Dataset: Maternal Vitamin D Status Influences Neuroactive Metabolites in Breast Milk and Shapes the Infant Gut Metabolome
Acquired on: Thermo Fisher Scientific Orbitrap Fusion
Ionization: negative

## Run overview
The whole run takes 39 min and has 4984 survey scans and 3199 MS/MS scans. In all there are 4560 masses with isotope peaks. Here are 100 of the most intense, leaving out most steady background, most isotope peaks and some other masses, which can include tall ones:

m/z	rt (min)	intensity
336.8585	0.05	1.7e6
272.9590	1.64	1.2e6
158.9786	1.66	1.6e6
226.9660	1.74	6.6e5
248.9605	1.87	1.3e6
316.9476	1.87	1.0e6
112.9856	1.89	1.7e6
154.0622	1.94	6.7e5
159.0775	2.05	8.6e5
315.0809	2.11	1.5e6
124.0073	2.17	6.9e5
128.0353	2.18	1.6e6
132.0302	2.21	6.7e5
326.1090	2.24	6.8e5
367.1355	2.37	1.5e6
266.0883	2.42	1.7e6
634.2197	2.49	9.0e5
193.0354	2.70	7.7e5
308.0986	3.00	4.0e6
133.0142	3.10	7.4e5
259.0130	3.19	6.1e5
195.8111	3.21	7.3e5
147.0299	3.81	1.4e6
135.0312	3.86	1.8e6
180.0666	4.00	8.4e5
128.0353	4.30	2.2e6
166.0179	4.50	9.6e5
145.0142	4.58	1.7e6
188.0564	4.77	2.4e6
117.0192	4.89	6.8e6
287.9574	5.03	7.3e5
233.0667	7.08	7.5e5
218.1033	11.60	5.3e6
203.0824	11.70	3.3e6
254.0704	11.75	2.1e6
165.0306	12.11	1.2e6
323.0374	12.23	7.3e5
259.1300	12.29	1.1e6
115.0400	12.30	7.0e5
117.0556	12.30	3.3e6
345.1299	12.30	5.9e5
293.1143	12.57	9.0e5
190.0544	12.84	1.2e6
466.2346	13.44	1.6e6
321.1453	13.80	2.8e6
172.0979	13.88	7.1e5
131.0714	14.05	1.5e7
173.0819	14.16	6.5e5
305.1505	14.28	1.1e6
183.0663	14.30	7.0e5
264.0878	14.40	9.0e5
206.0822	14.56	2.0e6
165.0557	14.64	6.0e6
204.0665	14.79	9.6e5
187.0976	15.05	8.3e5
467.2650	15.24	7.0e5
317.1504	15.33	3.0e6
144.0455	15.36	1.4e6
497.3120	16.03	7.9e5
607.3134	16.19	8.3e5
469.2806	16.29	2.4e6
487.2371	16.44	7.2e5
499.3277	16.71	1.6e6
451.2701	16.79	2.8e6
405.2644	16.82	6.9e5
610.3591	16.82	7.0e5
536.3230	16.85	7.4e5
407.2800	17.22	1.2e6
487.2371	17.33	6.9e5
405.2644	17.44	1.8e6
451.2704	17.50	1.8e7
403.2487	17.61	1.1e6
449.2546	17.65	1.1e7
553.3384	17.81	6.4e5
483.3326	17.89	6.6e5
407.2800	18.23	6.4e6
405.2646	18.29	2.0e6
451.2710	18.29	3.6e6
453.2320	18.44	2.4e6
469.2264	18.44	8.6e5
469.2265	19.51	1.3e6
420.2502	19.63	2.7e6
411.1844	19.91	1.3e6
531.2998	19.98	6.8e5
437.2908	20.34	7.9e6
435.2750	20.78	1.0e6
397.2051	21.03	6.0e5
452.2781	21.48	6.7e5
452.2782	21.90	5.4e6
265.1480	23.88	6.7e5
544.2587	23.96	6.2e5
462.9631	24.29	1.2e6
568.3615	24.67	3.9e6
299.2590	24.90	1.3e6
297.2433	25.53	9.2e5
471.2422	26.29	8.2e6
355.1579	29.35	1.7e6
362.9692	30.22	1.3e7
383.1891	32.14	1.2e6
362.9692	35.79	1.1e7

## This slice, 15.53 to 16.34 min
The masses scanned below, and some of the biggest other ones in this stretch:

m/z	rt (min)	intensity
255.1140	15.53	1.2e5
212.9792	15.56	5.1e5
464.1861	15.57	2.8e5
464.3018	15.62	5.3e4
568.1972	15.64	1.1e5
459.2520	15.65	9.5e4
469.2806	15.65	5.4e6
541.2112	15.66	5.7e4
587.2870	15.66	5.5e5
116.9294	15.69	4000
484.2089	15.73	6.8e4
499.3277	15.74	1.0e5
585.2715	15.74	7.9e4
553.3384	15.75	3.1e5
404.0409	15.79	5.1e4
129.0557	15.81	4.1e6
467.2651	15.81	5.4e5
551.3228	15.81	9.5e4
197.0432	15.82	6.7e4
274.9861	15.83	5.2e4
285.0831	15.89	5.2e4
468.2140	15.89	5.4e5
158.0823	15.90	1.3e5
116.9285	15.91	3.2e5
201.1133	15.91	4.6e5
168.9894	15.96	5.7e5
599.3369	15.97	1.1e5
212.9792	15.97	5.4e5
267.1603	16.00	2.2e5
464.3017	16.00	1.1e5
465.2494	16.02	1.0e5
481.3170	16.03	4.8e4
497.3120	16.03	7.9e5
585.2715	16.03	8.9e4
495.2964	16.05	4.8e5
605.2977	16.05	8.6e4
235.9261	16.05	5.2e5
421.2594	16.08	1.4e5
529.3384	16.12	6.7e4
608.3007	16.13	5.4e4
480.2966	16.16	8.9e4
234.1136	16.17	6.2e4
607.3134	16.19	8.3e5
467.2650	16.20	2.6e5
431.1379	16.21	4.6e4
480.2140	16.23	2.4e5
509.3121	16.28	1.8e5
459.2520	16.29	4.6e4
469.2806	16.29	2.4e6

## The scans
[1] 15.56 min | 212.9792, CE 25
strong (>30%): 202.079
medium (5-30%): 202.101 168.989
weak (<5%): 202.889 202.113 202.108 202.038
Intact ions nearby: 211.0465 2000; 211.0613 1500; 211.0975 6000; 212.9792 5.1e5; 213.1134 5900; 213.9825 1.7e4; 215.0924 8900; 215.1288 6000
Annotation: Ion formula C4F7O2-; adduct and structure open. Some main peaks are unassigned, so the spectrum may be mixed.

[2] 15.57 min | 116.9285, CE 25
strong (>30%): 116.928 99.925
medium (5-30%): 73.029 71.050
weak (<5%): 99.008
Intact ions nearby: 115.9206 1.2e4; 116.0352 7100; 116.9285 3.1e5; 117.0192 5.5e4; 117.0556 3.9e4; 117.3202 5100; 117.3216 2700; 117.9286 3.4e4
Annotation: Not annotated.

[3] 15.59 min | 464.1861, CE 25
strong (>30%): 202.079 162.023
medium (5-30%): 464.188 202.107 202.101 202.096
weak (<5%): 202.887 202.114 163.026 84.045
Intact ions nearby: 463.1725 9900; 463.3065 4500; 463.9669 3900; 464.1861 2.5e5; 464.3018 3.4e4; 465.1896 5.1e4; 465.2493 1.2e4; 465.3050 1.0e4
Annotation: Candidate ion formulas, none certain: C22H30N3O6S- 0.84. The first would be C22H31N3O6S as [M-H]-.

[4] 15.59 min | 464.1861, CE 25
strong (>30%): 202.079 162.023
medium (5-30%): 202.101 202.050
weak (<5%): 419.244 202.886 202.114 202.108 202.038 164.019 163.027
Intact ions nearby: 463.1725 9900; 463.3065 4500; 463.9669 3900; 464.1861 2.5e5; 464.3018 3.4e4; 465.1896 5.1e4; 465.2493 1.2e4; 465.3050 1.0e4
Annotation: Candidate ion formulas, none certain: C22H30N3O6S- 0.77. The first would be C22H31N3O6S as [M-H]-.

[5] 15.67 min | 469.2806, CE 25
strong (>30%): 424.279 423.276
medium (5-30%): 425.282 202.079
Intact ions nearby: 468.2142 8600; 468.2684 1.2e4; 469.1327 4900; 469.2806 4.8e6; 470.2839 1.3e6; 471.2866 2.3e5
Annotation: Ion formula C25H41O8-; adduct and structure open.

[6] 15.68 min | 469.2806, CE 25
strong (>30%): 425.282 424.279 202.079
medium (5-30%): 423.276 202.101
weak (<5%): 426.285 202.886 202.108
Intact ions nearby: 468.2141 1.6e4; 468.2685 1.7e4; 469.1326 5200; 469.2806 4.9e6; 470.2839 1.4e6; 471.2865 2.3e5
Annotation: Ion formula C25H41O8-; adduct and structure open.

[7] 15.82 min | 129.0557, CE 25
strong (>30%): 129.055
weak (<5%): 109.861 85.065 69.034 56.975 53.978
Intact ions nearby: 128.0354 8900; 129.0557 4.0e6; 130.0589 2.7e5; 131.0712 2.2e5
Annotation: Ion formula C6H9O3-; adduct and structure open.
Assigned peaks:
- 69.034 C4H5O- (loss of C2H4O2)
- 85.065 C5H9O- (loss of CO2)
- 129.055 C6H9O3- precursor

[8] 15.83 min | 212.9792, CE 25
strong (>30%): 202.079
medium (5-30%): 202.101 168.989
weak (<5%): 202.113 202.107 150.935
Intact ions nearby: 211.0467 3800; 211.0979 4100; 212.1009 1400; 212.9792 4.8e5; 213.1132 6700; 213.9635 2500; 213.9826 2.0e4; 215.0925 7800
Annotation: Ion formula C4F7O2-; adduct and structure open. Some main peaks are unassigned, so the spectrum may be mixed.

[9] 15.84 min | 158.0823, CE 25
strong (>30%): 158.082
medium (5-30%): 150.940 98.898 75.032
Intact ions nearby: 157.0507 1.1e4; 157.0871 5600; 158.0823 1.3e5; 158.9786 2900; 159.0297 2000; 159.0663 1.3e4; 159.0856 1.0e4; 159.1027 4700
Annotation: Best ion formula, uncertain: C7H12NO3-.

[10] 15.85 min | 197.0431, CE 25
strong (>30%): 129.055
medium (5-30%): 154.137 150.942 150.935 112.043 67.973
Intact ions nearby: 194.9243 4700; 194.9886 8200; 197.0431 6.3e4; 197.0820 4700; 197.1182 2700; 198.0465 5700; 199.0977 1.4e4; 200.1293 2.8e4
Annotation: Likely formula C6H10O3 ([M-H+HCOONa]-, ion C7H10NaO5-). Another ion of the same compound would help confirm this.
Assigned peaks:
- 129.055 C6H9O3- (loss of CHNaO2)

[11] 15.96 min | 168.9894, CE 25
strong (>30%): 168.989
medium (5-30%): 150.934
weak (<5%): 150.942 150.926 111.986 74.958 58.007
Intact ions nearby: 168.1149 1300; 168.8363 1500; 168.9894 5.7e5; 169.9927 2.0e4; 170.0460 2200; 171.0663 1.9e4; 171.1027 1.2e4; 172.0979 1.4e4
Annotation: Likely inorganic or metal-containing ion.

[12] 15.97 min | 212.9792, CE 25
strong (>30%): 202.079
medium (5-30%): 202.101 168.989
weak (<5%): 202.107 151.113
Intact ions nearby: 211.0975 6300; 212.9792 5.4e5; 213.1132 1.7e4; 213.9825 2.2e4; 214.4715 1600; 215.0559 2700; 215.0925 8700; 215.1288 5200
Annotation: Ion formula C4F7O2-; adduct and structure open. Some main peaks are unassigned, so the spectrum may be mixed.

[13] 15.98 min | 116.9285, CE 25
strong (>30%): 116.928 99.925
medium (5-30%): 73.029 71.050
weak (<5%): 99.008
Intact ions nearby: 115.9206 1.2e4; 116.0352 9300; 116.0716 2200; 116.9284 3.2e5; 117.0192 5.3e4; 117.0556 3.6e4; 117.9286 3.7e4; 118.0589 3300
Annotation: Unassigned.

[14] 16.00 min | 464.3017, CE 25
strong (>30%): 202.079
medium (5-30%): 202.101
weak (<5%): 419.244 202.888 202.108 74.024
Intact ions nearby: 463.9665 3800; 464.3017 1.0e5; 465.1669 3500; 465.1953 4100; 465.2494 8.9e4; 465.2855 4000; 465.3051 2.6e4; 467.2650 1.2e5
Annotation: Candidate ion formulas, none certain: C26H42NO6- 0.90. The first would be C26H43NO6 as [M-H]-.

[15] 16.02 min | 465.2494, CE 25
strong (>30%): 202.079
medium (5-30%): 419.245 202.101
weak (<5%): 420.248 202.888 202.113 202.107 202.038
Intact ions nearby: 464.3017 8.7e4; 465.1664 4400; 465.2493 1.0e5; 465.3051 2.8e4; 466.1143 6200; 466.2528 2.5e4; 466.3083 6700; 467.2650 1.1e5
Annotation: Best ion formula, uncertain: C25H37O8-.

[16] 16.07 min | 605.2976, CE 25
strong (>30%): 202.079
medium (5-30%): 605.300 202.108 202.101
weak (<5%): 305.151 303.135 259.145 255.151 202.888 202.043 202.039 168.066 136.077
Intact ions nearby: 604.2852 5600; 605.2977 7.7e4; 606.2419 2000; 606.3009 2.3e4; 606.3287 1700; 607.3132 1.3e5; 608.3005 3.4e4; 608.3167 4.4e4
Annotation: Precursor ion composition C23H47FN4O11P-; no structure assigned.
Assigned peaks:
- 136.077 C8H10NO-
- 605.300 C23H47FN4O11P- precursor

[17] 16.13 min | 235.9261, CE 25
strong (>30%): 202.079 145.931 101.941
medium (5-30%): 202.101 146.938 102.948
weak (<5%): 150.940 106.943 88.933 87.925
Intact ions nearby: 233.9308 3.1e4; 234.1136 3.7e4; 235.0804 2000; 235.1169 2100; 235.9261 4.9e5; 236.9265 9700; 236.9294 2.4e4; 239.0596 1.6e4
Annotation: Likely inorganic or metal-containing ion.

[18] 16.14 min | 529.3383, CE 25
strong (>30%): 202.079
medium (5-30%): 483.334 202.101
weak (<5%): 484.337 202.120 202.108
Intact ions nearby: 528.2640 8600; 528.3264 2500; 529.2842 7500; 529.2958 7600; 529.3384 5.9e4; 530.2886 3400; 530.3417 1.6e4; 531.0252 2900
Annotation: Candidate ion formulas, none certain: C29H45N4O5- 0.10.

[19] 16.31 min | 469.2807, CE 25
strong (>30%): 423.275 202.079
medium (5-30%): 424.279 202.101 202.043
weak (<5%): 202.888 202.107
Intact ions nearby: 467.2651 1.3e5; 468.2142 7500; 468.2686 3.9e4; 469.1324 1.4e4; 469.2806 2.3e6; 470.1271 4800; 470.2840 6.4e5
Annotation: Ion formula C25H41O8-; adduct and structure open.
Assigned peaks:
- 423.275 C24H39O6- (loss of CH2O2)

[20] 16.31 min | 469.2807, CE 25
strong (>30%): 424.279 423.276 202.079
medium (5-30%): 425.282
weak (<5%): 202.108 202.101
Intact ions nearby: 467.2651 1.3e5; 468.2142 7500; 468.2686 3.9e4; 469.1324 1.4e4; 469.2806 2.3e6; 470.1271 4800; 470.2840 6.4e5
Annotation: Ion formula C25H41O8-; adduct and structure open.

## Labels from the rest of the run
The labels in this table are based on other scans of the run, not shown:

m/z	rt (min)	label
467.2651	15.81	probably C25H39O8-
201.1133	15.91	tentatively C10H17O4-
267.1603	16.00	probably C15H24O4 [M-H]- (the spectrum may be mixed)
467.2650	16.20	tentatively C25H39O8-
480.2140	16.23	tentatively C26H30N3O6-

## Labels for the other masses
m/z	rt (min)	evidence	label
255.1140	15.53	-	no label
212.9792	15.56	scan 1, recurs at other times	probably C4F7O2- (the spectrum may be mixed) (perhaps background, or a peak's tail)
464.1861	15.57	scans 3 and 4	no label
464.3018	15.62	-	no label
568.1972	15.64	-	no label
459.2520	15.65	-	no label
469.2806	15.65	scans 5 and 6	probably C25H41O8-
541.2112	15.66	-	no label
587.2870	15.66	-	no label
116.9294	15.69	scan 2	no label
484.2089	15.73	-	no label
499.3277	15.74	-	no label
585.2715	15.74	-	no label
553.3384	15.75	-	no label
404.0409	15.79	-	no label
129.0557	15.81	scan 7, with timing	probably [M-H]- of the molecule that gives 197.0432 (C6H10O3)
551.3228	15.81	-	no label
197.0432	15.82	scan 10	probably C6H10O3 [M-H+HCOONa]-
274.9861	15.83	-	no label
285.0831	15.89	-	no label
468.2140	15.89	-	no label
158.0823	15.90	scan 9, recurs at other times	tentatively C7H12NO3- (perhaps background, or a peak's tail)
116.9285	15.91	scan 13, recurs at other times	no label (perhaps background, or a peak's tail)
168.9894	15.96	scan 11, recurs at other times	probably an inorganic or metal-containing ion (perhaps background, or a peak's tail)
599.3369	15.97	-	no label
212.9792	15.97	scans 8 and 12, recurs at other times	probably C4F7O2- (the spectrum may be mixed) (perhaps background, or a peak's tail)
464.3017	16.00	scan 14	no label
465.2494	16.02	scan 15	tentatively C25H37O8-
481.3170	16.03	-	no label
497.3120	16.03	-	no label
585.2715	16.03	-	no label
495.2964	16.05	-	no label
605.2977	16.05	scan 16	C23H47FN4O11P-
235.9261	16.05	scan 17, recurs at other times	probably an inorganic or metal-containing ion (perhaps background, or a peak's tail)
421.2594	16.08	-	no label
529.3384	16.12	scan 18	no label
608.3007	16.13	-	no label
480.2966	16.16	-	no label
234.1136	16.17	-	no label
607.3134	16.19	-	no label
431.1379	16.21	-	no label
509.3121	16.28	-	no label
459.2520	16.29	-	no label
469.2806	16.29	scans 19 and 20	C25H41O8-

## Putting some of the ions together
- At 15.82 min, 2 masses probably come from one molecule, C6H10O3: 197.0432 [M-H+HCOONa]- and 129.0557 [M-H]-.